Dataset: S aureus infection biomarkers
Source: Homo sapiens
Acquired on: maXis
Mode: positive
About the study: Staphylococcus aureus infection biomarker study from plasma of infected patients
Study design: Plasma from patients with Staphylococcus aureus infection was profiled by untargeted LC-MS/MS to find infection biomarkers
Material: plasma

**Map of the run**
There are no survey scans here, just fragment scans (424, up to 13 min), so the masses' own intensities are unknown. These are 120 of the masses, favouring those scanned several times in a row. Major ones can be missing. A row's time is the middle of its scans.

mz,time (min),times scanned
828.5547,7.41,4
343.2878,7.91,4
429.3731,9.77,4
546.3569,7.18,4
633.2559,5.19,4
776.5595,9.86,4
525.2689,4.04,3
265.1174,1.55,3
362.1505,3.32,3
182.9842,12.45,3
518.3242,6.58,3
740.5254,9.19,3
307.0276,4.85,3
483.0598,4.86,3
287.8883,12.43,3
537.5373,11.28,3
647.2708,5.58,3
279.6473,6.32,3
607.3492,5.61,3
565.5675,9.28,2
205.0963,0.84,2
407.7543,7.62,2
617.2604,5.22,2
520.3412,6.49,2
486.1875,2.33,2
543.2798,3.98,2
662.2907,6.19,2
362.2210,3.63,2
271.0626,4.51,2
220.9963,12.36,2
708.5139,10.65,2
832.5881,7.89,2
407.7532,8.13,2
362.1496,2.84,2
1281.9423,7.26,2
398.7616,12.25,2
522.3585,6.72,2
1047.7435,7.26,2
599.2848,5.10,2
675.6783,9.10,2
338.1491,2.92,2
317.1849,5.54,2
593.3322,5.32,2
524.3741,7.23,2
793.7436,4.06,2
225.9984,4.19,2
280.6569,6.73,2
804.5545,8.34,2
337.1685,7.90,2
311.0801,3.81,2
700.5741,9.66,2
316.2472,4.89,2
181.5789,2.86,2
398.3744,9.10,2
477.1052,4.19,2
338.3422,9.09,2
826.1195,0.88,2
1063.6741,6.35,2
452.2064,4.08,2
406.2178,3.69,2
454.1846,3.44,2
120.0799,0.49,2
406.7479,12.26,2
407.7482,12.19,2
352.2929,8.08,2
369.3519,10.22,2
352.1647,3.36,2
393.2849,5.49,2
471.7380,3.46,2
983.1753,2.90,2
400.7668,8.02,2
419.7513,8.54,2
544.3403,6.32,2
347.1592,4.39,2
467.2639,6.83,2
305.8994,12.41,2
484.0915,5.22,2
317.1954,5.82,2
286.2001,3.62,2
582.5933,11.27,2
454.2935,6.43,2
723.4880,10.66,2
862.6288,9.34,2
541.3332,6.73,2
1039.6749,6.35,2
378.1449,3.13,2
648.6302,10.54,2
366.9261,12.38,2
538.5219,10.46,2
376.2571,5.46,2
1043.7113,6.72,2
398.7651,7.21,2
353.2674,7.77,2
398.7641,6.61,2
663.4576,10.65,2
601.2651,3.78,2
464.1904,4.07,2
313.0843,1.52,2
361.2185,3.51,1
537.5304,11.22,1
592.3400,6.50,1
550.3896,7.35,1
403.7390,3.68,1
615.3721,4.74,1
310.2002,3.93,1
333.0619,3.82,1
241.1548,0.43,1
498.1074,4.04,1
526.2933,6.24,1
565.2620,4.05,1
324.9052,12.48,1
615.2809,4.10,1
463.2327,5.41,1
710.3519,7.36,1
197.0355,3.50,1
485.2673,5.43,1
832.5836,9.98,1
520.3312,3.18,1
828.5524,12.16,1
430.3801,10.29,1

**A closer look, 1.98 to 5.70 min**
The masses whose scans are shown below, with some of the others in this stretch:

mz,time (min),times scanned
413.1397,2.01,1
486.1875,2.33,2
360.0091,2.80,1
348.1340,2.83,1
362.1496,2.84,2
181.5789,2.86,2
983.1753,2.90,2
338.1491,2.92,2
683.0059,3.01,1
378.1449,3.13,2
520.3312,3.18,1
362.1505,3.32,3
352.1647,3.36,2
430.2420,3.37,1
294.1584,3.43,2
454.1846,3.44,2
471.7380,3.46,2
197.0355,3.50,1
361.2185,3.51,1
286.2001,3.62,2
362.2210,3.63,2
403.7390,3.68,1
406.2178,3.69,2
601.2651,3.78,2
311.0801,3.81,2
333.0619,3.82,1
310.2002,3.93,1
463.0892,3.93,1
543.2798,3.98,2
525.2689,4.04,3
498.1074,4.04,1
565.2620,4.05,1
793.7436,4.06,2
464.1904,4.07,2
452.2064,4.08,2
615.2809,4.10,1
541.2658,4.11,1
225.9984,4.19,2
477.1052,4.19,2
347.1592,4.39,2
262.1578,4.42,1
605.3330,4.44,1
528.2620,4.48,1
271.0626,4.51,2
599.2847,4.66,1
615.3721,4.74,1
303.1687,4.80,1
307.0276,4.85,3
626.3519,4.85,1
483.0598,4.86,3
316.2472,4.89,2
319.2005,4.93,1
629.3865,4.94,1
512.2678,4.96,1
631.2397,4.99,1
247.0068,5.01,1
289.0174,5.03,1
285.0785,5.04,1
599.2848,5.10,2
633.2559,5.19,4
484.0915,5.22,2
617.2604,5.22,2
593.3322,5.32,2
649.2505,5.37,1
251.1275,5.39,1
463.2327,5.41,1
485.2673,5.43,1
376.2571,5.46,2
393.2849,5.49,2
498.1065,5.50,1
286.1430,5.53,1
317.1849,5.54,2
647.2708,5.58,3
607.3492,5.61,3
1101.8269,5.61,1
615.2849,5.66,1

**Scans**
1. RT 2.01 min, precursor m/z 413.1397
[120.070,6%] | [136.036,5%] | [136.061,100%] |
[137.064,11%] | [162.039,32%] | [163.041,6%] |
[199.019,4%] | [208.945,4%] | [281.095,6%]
Likely N6-Threonylcarbamoyladenosine, CC(O)C(NC(=O)Nc1ncnc2c1ncn2C1OC(CO)C(O)C1O)C(=O)O (C15H20N6O8, [M+H]+).
Candidates for C15H20N6O8 [M+H]+, with the chance of each: N6-Threonylcarbamoyladenosine, CC(O)C(NC(=O)Nc1ncnc2c1ncn2C1OC(CO)C(O)C1O)C(=O)O, p=73%; something else, p=27%
Fragment ions: 281.095: C9H17N2O8+

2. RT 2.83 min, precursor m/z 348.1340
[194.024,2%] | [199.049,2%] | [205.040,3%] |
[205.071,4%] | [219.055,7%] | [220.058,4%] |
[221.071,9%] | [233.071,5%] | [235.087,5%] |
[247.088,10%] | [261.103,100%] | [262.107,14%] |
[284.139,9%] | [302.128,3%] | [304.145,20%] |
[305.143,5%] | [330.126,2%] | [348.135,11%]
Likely Ofloxacin impurity e, CC1COc2c(N3CCNCC3)c(F)cc3c(=O)c(C(=O)O)cn1c23 (C17H18FN3O4, [M+H]+). Likely class: Quinolines and derivatives.
Candidates for C17H18FN3O4 [M+H]+, with the chance of each: Ofloxacin impurity e, CC1COc2c(N3CCNCC3)c(F)cc3c(=O)c(C(=O)O)cn1c23, p=75%; something else, p=25%
Fragment ions: 304.145: C16H19FN3O2+ (loss of CO2); 348.135: C17H19FN3O4+ (precursor)

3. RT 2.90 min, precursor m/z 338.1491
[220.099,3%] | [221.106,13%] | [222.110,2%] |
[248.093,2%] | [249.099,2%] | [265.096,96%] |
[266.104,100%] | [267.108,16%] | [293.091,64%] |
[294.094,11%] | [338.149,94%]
Likely Zolpidem carboxylic acid, Cc1ccc2nc(-c3ccc(C(=O)O)cc3)c(CC(=O)N(C)C)n2c1 (C19H19N3O3, [M+H]+). Likely class: Azoles.
Candidates for C19H19N3O3 [M+H]+, with the chance of each: Zolpidem carboxylic acid, Cc1ccc2nc(-c3ccc(C(=O)O)cc3)c(CC(=O)N(C)C)n2c1, p=86%; Cc1ccc(-c2nc3ccc(C(=O)O)cn3c2CC(=O)N(C)C)cc1, p=9%; something else, p=5%
Fragment ions: 221.106: C15H13N2+; 265.096: C16H13N2O2+ from *Cc1c(-c2ccc(C(=O)O)cc2)nc2ccc(C)cn12; 293.091: C17H13N2O3+ (loss of C2H7N); 338.149: C19H20N3O3+ (precursor)

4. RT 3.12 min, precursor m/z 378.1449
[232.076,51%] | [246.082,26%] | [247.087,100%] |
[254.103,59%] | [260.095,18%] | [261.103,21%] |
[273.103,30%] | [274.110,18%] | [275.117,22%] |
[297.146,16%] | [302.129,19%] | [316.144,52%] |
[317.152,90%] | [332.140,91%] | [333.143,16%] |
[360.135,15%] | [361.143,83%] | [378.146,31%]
Likely Levofloxacin N-oxide, CC1COc2c(N3CC[N+](C)([O-])CC3)c(F)cc3c(=O)c(C(=O)O)cn1c23 (C18H20FN3O5, [M+H]+).
Candidates for C18H20FN3O5 [M+H]+, with the chance of each: Levofloxacin N-oxide, CC1COc2c(N3CC[N+](C)([O-])CC3)c(F)cc3c(=O)c(C(=O)O)cn1c23, p=72%; CC1COc2c(N3CCN(C)CC3)c(F)cc3c2[N+]1([O-])C=C(C(=O)O)C3=O, p=5%; something else, p=23%
Fragment ions: 254.103: C12H16NO5+; 273.103: C15H14FN2O2+; 275.117: C15H16FN2O2+; 302.129: C16H17FN3O2+ (loss of C2H4O3); 316.144: C17H19FN3O2+ (loss of CH2O3); 332.140: C17H19FN3O3+ (loss of CH2O2); 360.135: C18H19FN3O4+ (loss of H2O); 378.146: C18H21FN3O5+ (precursor)

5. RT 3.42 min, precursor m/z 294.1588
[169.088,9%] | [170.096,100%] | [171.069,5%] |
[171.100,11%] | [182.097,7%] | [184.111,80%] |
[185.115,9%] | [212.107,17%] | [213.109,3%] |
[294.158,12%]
Likely ondansetron, Cc1nccn1CC1CCc2c(c3ccccc3n2C)C1=O (C18H19N3O, [M+H]+).
Candidates for C18H19N3O [M+H]+, with the chance of each: ondansetron, Cc1nccn1CC1CCc2c(c3ccccc3n2C)C1=O, p=82%; something else, p=18%
Fragment ions: 170.096: C12H12N+; 182.097: C13H12N+; 184.111: C13H14N+; 212.107: C14H14NO+ from *CC1CCc2c(c3ccccc3n2C)C1=O; 294.158: C18H20N3O+ (precursor)

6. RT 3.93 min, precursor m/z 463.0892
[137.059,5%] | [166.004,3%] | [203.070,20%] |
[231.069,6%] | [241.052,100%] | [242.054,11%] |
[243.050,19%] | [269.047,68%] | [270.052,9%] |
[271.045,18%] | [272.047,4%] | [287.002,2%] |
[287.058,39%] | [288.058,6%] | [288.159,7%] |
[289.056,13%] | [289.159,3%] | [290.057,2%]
[M+H]+ of C21H19ClN2O8; probably Oxazepam glucuronide, O=C1Nc2ccc(Cl)cc2C(c2ccccc2)=NC1OC1OC(C(=O)O)C(O)C(O)C1O or a near isomer. Likely class: Organooxygen compounds.
Fragment ions: 137.059: C8H9O2+; 203.070: C12H11O3+; 231.069: C13H12ClN2+; 241.052: C14H10ClN2+; 269.047: C15H10ClN2O+; 287.058: C15H12ClN2O2+; 288.058: C19H11ClN+; 289.056: C11H14ClN2O5+

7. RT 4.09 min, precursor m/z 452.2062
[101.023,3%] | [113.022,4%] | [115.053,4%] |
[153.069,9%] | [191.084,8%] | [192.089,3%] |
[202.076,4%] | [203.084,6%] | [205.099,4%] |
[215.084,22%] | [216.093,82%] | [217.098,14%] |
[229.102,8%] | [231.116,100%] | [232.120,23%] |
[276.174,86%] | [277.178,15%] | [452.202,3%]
Tentatively C[N+](C)(CCC=C1c2ccccc2C=Cc2ccccc21)C1OC(C(=O)[O-])C(O)C(O)C1O (C26H29NO6, [M+H]+).
Candidates for C26H29NO6 [M+H]+, with the chance of each: C[N+](C)(CCC=C1c2ccccc2C=Cc2ccccc21)C1OC(C(=O)[O-])C(O)C(O)C1O, p=61%; something else, p=39%
Fragment ions: 153.069: C12H9+; 191.084: C15H11+; 203.084: C16H11+; 205.099: C16H13+; 215.084: C17H11+; 229.102: C18H13+; 231.116: C18H15+; 276.174: C20H22N+; 452.202: C26H30NO6+ (precursor)

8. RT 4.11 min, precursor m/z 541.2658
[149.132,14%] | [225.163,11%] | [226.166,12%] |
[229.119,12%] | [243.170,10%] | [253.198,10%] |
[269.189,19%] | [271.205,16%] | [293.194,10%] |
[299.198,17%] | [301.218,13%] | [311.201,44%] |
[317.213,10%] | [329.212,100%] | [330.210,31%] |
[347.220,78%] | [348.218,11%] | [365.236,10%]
Tentatively CC12CCC(OC3OC(C(=O)O)C(O)C(O)C3O)CC1CCC1C2C(=O)CC2(C)C1CCC2(O)C(=O)CO or a related isomer (C27H40O11, [M+H]+).
Candidates for C27H40O11 [M+H]+, with the chance of each: CC12CCC(OC3OC(C(=O)O)C(O)C(O)C3O)CC1CCC1C2C(=O)CC2(C)C1CCC2(O)C(=O)CO, p=33%; CC12CCC(O)CC1CCC1C2C(=O)CC2(C)C1CCC2(O)C(=O)COC1OC(C(=O)O)C(O)C(O)C1O, p=23%; something else, p=44%
Fragment ions: 149.132: C11H17+; 225.163: C17H21+; 269.189: C19H25O+; 271.205: C19H27O+; 293.194: C14H29O6+; 299.198: C20H27O2+; 301.218: C20H29O2+; 311.201: C21H27O2+; 317.213: C20H29O3+; 329.212: C21H29O3+; 347.220: C21H31O4+

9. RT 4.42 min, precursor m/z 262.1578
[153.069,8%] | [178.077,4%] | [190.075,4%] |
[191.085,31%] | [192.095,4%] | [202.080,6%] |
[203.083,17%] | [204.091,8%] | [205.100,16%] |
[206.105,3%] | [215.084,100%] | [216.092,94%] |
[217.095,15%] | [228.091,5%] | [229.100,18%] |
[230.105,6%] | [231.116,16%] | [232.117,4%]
The ion is C19H20N+. Likely class: Dibenzocycloheptenes.
Fragment ions: 153.069: C12H9+; 191.085: C15H11+ (loss of C4H9N); 203.083: C16H11+ (loss of C3H9N); 205.100: C16H13+ (loss of C3H7N); 231.116: C18H15+ (loss of CH5N)

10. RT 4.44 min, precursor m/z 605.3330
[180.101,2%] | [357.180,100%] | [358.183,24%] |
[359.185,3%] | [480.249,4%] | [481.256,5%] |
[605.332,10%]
C34H45N4O6+; most likely C34H44N4O6 as [M+H]+. No structure assigned. Likely class: Tetrapyrroles and derivatives.
Fragment ions: 481.256: C29H37O6+; 605.332: C34H45N4O6+ (precursor)

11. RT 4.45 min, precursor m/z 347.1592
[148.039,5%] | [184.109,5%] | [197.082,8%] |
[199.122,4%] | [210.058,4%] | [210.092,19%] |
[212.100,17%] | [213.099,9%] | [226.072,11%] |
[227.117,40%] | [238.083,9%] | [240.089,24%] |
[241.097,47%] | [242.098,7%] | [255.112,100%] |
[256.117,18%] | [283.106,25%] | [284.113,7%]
C18H23N2O5+; most likely C18H22N2O5 as [M+H]+. No structure assigned.
Fragment ions: 148.039: C8H6NO2+; 197.082: C10H13O4+; 199.122: C13H15N2+; 210.092: C14H12NO+; 226.072: C10H12NO5+; 227.117: C14H15N2O+; 241.097: C14H13N2O2+; 255.112: C15H15N2O2+ (loss of C3H8O3); 283.106: C16H15N2O3+

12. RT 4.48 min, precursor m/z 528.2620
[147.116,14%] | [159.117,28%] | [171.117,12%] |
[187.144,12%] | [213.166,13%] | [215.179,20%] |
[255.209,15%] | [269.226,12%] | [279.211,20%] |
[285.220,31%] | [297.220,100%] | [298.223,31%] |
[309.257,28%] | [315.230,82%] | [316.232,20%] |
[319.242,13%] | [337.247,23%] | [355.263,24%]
C26H42NO8S+; most likely C26H41NO8S as [M+H]+. No structure assigned. Likely class: Steroids and steroid derivatives. A better scan would help confirm this.
Fragment ions: 147.116: C11H15+; 159.117: C12H15+; 171.117: C13H15+; 213.166: C13H25S+; 215.179: C16H23+; 255.209: C19H27+; 285.220: C20H29O+; 297.220: C21H29O+; 315.230: C21H31O2+

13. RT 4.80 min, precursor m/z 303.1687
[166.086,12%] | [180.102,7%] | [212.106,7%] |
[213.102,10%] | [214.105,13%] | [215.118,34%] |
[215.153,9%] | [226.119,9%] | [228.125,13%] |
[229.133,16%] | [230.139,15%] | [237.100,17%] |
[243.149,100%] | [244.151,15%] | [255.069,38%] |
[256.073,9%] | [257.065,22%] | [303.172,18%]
Tentatively CCC1=C(C)C(=O)NC1=Cc1[nH]c(C)c(CCC(=O)O)c1C or a related isomer (C17H22N2O3, [M+H]+).
Candidates for C17H22N2O3 [M+H]+, with the chance of each: CCC1=C(C)C(=O)NC1=Cc1[nH]c(C)c(CCC(=O)O)c1C, p=20%; CCC1=C(CC)C(=Cc2[nH]cc(CCC(=O)O)c2C)NC1=O, p=4%; CCC1=C(C)C(=O)NC1=Cc1cc(C)c(CCCC(=O)O)[nH]1, p=3%; something else, p=73%
Fragment ions: 166.086: C9H12NO2+; 180.102: C10H14NO2+; 212.106: C14H14NO+ (loss of C3H9NO2); 213.102: C13H13N2O+ (loss of C4H10O2); 215.118: C13H15N2O+ (loss of C4H8O2); 215.153: C14H19N2+ (loss of C3H4O3); 229.133: C14H17N2O+ (loss of C3H6O2); 237.100: C15H13N2O+; 243.149: C15H19N2O+ (loss of C2H4O2); 303.172: C17H23N2O3+ (precursor)

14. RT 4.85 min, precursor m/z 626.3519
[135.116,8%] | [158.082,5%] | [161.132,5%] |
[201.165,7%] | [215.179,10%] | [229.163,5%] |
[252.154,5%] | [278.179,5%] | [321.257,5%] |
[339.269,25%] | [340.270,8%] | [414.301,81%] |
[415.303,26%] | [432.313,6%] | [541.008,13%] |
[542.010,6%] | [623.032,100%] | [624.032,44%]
C32H52NO11+; most likely C32H51NO11 as [M+H]+. No structure assigned. Much of the strong signal is not assigned to this ion.

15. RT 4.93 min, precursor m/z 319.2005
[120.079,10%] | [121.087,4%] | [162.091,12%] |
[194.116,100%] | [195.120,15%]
C18H27N2O3+; most likely C18H26N2O3 as [M+H]+. No structure assigned.
Candidates for C18H26N2O3 [M+H]+, with the chance of each: COc1cc2c(cc1OC)CN(C(=O)NC1CCCCC1)CC2, p=42%; 1-cyclohexyl-3-[1-(3,4-dimethoxyphenyl)cyclopropyl]urea, COc1ccc(C2(NC(=O)NC3CCCCC3)CC2)cc1OC, p=4%; something else, p=54%
Fragment ions: 120.079: C8H10N+; 121.087: C5H13O3+; 162.091: C10H12NO+; 194.116: C11H16NO2+

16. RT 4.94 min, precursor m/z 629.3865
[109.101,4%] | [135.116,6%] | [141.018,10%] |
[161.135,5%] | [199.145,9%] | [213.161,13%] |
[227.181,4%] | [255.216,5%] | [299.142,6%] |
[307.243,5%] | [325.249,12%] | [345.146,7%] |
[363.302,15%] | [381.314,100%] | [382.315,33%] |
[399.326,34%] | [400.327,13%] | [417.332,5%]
C33H57O11+; most likely C33H56O11 as [M+H]+. No structure assigned. Much of the strong signal is not assigned to this ion.

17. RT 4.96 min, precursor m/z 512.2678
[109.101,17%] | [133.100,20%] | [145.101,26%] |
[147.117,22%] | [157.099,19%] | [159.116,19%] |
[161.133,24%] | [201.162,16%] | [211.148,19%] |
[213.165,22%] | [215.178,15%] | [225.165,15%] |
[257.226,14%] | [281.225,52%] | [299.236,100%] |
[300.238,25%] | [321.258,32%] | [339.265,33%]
Ion formula probably C26H42NO7S+. This ion alone may not settle the call.
Fragment ions: 109.101: C8H13+; 133.100: C10H13+; 145.101: C11H13+; 147.117: C11H15+; 157.099: C12H13+; 159.116: C12H15+; 161.133: C12H17+; 201.162: C15H21+; 211.148: C16H19+; 215.178: C16H23+; 281.225: C21H29+; 299.236: C21H31O+; 339.265: C24H35O+

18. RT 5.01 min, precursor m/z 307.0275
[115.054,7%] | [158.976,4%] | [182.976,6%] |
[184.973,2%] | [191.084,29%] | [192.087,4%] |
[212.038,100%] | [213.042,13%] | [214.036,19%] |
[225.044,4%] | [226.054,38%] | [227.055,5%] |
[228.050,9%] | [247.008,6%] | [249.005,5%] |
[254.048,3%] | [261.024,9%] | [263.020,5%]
C16H13Cl2O2+; most likely C16H12Cl2O2 as [M+H]+. No structure assigned.
Fragment ions: 115.054: C9H7+; 158.976: C7H5Cl2+; 182.976: C9H5Cl2+; 191.084: C15H11+; 247.008: C14H9Cl2+ (loss of C2H4O2); 261.024: C15H11Cl2+ (loss of CH2O2)

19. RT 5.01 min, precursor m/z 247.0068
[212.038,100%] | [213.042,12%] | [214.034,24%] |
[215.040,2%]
Ion formula probably C14H9Cl2+.

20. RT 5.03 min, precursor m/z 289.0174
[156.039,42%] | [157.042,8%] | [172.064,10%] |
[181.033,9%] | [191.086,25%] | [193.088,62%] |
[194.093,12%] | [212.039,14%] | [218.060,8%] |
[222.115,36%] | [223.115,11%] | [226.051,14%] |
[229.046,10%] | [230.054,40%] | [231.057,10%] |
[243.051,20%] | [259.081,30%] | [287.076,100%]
Ion formula probably C16H11Cl2O+. This ion alone may not settle the call. Much of the strong signal is not assigned to this ion.

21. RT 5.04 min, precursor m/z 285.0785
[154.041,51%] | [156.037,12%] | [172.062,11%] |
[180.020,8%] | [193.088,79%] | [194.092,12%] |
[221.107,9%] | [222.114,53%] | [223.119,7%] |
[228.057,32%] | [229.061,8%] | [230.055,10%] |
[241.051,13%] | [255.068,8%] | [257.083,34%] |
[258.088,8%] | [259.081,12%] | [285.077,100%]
C16H14ClN2O+; most likely C16H13ClN2O as [M+H]+. No structure assigned.
Fragment ions: 154.041: C8H9ClN+; 180.020: C9H7ClNO+; 221.107: C15H13N2+ (loss of CHClO); 228.057: C14H11ClN+ (loss of C2H3NO); 241.051: C14H10ClN2+ (loss of C2H4O); 255.068: C15H12ClN2+ (loss of CH2O); 257.083: C15H14ClN2+ (loss of CO); 285.077: C16H14ClN2O+ (precursor)

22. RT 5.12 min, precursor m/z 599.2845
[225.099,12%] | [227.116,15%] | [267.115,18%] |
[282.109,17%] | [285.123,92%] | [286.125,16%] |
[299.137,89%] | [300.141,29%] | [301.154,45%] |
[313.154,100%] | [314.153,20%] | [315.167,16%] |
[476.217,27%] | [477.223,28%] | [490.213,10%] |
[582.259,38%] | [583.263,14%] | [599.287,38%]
Tentatively C=CC1=C(C)C(=Cc2[nH]c(Cc3[nH]c(C=C4NC(=O)C(C)=C4C=C)c(C)c3CCC(=O)O)c(CCC(=O)OC)c2C)NC1=O or a related isomer (C34H38N4O6, [M+H]+). Likely class: Tetrapyrroles and derivatives.
Candidates for C34H38N4O6 [M+H]+, with the chance of each: C=CC1=C(C)C(=Cc2[nH]c(Cc3[nH]c(C=C4NC(=O)C(C)=C4C=C)c(C)c3CCC(=O)O)c(CCC(=O)OC)c2C)NC1=O, p=10%; C=CC1=C(C)C(=O)NC1=Cc1[nH]c(Cc2[nH]c(C=C3NC(=O)C(C)=C3C=C)c(C)c2CCC(=O)OC)c(CCC(=O)O)c1C, p=4%; something else, p=86%
Fragment ions: 267.115: C21H15+; 285.123: C16H17N2O3+; 301.154: C17H21N2O3+; 313.154: C18H21N2O3+; 314.153: C22H20NO+; 490.213: C31H28N3O3+; 582.259: C34H36N3O6+ (loss of NH3); 599.287: C34H39N4O6+ (precursor)

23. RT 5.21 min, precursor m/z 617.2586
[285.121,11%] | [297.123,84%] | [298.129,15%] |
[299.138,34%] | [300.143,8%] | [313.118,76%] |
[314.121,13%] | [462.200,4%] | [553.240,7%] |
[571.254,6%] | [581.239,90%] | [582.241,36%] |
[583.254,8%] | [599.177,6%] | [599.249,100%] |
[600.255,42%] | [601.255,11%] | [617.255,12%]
Ion formula probably C33H37N4O8+. A better scan would help confirm this.
Fragment ions: 297.123: C17H17N2O3+; 553.240: C32H33N4O5+ (loss of CH2O2 + H2O); 571.254: C32H35N4O6+ (loss of CH2O2); 581.239: C33H33N4O6+ (loss of 2 H2O); 599.249: C33H35N4O7+ (loss of H2O); 617.255: C33H37N4O8+ (precursor)

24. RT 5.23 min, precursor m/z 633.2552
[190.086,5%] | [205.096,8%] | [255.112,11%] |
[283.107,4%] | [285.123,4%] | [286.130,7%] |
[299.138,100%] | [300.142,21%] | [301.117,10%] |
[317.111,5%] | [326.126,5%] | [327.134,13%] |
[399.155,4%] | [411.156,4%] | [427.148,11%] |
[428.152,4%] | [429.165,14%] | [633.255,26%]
Ion formula probably C33H37N4O9+.
Fragment ions: 190.086: C11H12NO2+; 205.096: C11H13N2O2+; 255.112: C15H15N2O2+; 285.123: C16H17N2O3+; 299.138: C17H19N2O3+; 301.117: C16H17N2O4+; 633.255: C33H37N4O9+ (precursor)

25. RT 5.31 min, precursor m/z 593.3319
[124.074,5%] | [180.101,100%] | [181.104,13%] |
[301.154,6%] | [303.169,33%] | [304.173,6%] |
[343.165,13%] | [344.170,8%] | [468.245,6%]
Tentatively Urobilinogen, CCC1=C(C)C(Cc2[nH]c(Cc3[nH]c(CC4NC(=O)C(C)=C4CC)c(C)c3CCC(=O)O)c(CCC(=O)O)c2C)NC1=O (C33H44N4O6, [M+H]+). Likely class: Tetrapyrroles and derivatives.
Candidates for C33H44N4O6 [M+H]+, with the chance of each: Urobilinogen, CCC1=C(C)C(Cc2[nH]c(Cc3[nH]c(CC4NC(=O)C(C)=C4CC)c(C)c3CCC(=O)O)c(CCC(=O)O)c2C)NC1=O, p=65%; CCC1=C(C)C(Cc2[nH]c(Cc3[nH]c(CC4NC(=O)C(CC)=C4C)c(C)c3CCC(=O)O)c(CCC(=O)O)c2C)NC1=O, p=6%; something else, p=29%
Fragment ions: 124.074: C7H10NO+; 180.101: C10H14NO2+; 301.154: C17H21N2O3+; 303.169: C17H23N2O3+; 468.245: C26H34N3O5+

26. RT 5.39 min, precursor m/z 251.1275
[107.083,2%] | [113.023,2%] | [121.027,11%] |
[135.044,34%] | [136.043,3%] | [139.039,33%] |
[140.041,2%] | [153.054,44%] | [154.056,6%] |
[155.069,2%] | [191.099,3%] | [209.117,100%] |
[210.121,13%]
C14H19O4+; most likely C14H18O4 as [M+H]+. No structure assigned.
Fragment ions: 121.027: C7H5O2+; 135.044: C8H7O2+; 139.039: C7H7O3+; 153.054: C8H9O3+ (loss of C6H10O); 209.117: C12H17O3+ (loss of C2H2O)

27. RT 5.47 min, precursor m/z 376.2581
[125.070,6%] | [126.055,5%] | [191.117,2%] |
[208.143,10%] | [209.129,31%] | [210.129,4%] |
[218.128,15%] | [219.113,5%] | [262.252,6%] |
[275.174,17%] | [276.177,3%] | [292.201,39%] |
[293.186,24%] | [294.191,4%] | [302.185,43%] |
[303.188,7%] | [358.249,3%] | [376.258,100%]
Likely CC(C)(C)C(=O)Nc1cc(NC(=O)C(C)(C)C)cc(NC(=O)C(C)(C)C)c1 (C21H33N3O3, [M+H]+). Likely class: Benzene and substituted derivatives.
Candidates for C21H33N3O3 [M+H]+, with the chance of each: CC(C)(C)C(=O)Nc1cc(NC(=O)C(C)(C)C)cc(NC(=O)C(C)(C)C)c1, p=71%; something else, p=29%
Fragment ions: 125.070: C6H9N2O+; 126.055: C6H8NO2+; 191.117: C11H15N2O+; 208.143: C11H18N3O+; 209.129: C11H17N2O2+; 218.128: C12H16N3O+; 219.113: C12H15N2O2+; 262.252: C18H32N+; 275.174: C16H23N2O2+ from *c1cc(NC(=O)C(C)(C)C)cc(NC(=O)C(C)(C)C)c1; 292.201: C16H26N3O2+ from *Nc1cc(NC(=O)C(C)(C)C)cc(NC(=O)C(C)(C)C)c1; 293.186: C16H25N2O3+ (loss of C5H9N); 302.185: C17H24N3O2+ (loss of C4H10O); 358.249: C21H32N3O2+ (loss of H2O); 376.258: C21H34N3O3+ (precursor)

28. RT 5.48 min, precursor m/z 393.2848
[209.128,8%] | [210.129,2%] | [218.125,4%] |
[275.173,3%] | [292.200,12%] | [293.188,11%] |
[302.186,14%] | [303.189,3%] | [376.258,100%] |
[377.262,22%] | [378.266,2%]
Comes out with scan 27, and the two masses fit one molecule, C21H33N3O3, as [M+H]+ there and [M+NH4]+ here. Tentatively CC(C)(C)C(=O)Nc1cc(NC(=O)C(C)(C)C)cc(NC(=O)C(C)(C)C)c1 (C21H33N3O3, [M+NH4]+). Likely class: Benzene and substituted derivatives.
Candidates for C21H33N3O3 [M+NH4]+, with the chance of each: CC(C)(C)C(=O)Nc1cc(NC(=O)C(C)(C)C)cc(NC(=O)C(C)(C)C)c1, p=67%; N-[3,5-bis(2-methylbutanoylamino)phenyl]-2-methylbutanamide, CCC(C)C(=O)Nc1cc(NC(=O)C(C)CC)cc(NC(=O)C(C)CC)c1, p=5%; something else, p=28%
Fragment ions: 209.128: C11H17N2O2+; 292.200: C16H26N3O2+; 376.258: C21H34N3O3+ (loss of NH3)

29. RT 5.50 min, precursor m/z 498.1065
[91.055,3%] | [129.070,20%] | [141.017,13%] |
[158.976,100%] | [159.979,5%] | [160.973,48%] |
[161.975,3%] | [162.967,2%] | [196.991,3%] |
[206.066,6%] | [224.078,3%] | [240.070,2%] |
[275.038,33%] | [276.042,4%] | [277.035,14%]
Ion formula probably C23H26Cl2NO7+.
Fragment ions: 129.070: C10H9+; 141.017: C6H5O4+; 158.976: C7H5Cl2+; 160.973: C4HO7+; 206.066: C7H12NO6+; 275.038: C16H13Cl2+

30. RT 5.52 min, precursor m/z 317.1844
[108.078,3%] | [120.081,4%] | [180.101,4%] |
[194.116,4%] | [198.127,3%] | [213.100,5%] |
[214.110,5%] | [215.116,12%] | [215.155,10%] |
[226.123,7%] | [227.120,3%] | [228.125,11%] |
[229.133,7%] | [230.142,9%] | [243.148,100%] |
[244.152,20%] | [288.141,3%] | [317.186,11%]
Tentatively CCC1=C(C)C(=O)NC1=Cc1[nH]c(C)c(CCC(=O)OC)c1C or a related isomer (C18H24N2O3, [M+H]+).
Candidates for C18H24N2O3 [M+H]+, with the chance of each: CCC1=C(C)C(=O)NC1=Cc1[nH]c(C)c(CCC(=O)OC)c1C, p=18%; CCC1=C(C)C(=O)NC1=Cc1[nH]c(C)c(C)c1CCC(=O)OC, p=7%; something else, p=75%
Fragment ions: 120.081: C8H10N+; 180.101: C10H14NO2+; 213.100: C13H13N2O+; 215.116: C13H15N2O+; 215.155: C14H19N2+; 226.123: C15H16NO+ (loss of C3H9NO2); 229.133: C14H17N2O+ (loss of C4H8O2); 243.148: C15H19N2O+ (loss of C3H6O2); 317.186: C18H25N2O3+ (precursor)

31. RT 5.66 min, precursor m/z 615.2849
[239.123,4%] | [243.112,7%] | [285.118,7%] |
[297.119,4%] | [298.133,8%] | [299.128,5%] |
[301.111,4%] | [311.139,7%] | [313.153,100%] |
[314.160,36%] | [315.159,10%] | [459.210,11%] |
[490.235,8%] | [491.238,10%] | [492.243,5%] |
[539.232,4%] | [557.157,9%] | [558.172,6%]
Ion formula probably C34H39N4O7+.
Fragment ions: 239.123: C8H19N2O6+; 243.112: C14H15N2O2+; 285.118: C11H17N4O5+; 298.133: C20H16N3+; 301.111: C11H17N4O6+; 314.160: C15H24NO6+; 539.232: C31H31N4O5+ (loss of C3H8O2)

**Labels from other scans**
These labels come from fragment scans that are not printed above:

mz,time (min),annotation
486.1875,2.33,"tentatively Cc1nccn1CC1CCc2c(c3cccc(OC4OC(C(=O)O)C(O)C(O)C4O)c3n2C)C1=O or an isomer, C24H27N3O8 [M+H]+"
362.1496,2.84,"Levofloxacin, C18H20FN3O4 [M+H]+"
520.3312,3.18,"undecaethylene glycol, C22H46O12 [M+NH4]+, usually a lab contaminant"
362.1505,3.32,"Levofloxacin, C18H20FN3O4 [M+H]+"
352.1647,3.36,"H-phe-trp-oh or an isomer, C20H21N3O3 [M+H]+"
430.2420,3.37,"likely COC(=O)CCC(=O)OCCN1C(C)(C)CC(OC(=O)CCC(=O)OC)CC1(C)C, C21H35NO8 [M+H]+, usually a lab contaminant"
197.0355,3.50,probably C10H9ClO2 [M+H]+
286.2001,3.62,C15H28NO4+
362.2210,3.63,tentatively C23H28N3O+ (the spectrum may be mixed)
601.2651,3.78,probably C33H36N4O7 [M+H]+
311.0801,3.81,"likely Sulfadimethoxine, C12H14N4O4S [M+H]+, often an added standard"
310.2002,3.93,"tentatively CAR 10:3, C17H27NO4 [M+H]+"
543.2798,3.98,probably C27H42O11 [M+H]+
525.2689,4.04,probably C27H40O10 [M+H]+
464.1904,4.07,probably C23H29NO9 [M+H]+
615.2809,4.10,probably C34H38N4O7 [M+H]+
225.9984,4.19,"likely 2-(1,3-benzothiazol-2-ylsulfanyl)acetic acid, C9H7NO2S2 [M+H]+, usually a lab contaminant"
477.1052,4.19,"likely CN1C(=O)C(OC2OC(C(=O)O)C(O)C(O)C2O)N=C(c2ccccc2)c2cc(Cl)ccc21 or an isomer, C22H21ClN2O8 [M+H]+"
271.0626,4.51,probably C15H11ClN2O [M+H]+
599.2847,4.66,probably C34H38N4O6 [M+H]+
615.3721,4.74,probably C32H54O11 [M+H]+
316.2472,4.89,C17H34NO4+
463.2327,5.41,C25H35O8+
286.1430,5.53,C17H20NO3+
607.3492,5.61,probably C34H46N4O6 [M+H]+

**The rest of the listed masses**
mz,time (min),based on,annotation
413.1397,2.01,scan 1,"likely N6-Threonylcarbamoyladenosine, C15H20N6O8 [M+H]+"
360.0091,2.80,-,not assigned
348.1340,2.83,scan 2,"likely Ofloxacin impurity e, C17H18FN3O4 [M+H]+"
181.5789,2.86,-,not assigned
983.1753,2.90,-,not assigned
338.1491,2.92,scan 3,"likely Zolpidem carboxylic acid, C19H19N3O3 [M+H]+"
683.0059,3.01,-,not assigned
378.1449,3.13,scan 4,"likely Levofloxacin N-oxide, C18H20FN3O5 [M+H]+"
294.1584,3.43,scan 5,"likely ondansetron, C18H19N3O [M+H]+"
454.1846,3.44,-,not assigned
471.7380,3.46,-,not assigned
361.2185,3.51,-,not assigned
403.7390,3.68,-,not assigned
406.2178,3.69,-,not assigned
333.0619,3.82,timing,"probably [M+Na]+ of the molecule that gives 311.0801 (likely Sulfadimethoxine), often an added standard"
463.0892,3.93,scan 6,"likely Oxazepam glucuronide or an isomer, C21H19ClN2O8 [M+H]+"
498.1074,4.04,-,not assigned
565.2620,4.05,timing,probably [M+Na]+ of the molecule that gives 543.2798 (C27H42O11)
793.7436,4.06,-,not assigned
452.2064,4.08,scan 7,"tentatively C[N+](C)(CCC=C1c2ccccc2C=Cc2ccccc21)C1OC(C(=O)[O-])C(O)C(O)C1O, C26H29NO6 [M+H]+"
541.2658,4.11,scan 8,"tentatively CC12CCC(OC3OC(C(=O)O)C(O)C(O)C3O)CC1CCC1C2C(=O)CC2(C)C1CCC2(O)C(=O)CO or an isomer, C27H40O11 [M+H]+"
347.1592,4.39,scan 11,probably C18H22N2O5 [M+H]+
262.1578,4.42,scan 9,C19H20N+
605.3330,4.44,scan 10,probably C34H44N4O6 [M+H]+
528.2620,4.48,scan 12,probably C26H41NO8S [M+H]+
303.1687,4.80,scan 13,"tentatively CCC1=C(C)C(=O)NC1=Cc1[nH]c(C)c(CCC(=O)O)c1C or an isomer, C17H22N2O3 [M+H]+"
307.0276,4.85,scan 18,probably C16H12Cl2O2 [M+H]+
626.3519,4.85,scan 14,probably C32H51NO11 [M+H]+ (the spectrum may be mixed)
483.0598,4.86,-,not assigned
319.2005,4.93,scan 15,probably C18H26N2O3 [M+H]+
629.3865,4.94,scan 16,probably C33H56O11 [M+H]+ (the spectrum may be mixed)
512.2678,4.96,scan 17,tentatively C26H42NO7S+
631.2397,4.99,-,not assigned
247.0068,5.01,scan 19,tentatively C14H9Cl2+
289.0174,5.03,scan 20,tentatively C16H11Cl2O+ (the spectrum may be mixed)
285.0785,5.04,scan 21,probably C16H13ClN2O [M+H]+
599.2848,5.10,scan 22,"tentatively C=CC1=C(C)C(=Cc2[nH]c(Cc3[nH]c(C=C4NC(=O)C(C)=C4C=C)c(C)c3CCC(=O)O)c(CCC(=O)OC)c2C)NC1=O or an isomer, C34H38N4O6 [M+H]+"
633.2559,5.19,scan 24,tentatively C33H37N4O9+
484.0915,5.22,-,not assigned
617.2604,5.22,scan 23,tentatively C33H37N4O8+
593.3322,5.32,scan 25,"tentatively Urobilinogen, C33H44N4O6 [M+H]+"
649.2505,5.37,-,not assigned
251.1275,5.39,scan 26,probably C14H18O4 [M+H]+
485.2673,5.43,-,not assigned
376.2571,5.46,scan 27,"likely CC(C)(C)C(=O)Nc1cc(NC(=O)C(C)(C)C)cc(NC(=O)C(C)(C)C)c1, C21H33N3O3 [M+H]+, usually a lab contaminant"
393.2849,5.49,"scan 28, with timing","probably [M+NH4]+ of the molecule that gives 376.2571 (C21H33N3O3), usually a lab contaminant"
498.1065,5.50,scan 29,tentatively C23H26Cl2NO7+
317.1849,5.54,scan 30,"tentatively CCC1=C(C)C(=O)NC1=Cc1[nH]c(C)c(CCC(=O)OC)c1C or an isomer, C18H24N2O3 [M+H]+"
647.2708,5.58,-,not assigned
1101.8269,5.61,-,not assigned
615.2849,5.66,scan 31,tentatively C34H39N4O7+

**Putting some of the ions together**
- At 3.81 min, 2 masses probably come from one molecule, likely Sulfadimethoxine (C12H14N4O4S), often an added standard: 311.0801 [M+H]+ and 333.0619 [M+Na]+.
- At 3.98 min, 2 masses probably come from one molecule, C27H42O11: 543.2798 [M+H]+ and 565.2620 [M+Na]+.
- At 5.46 min, 2 masses probably come from one molecule, likely CC(C)(C)C(=O)Nc1cc(NC(=O)C(C)(C)C)cc(NC(=O)C(C)(C)C)c1 (C21H33N3O3), usually a lab contaminant: 376.2571 [M+H]+ and 393.2849 [M+NH4]+.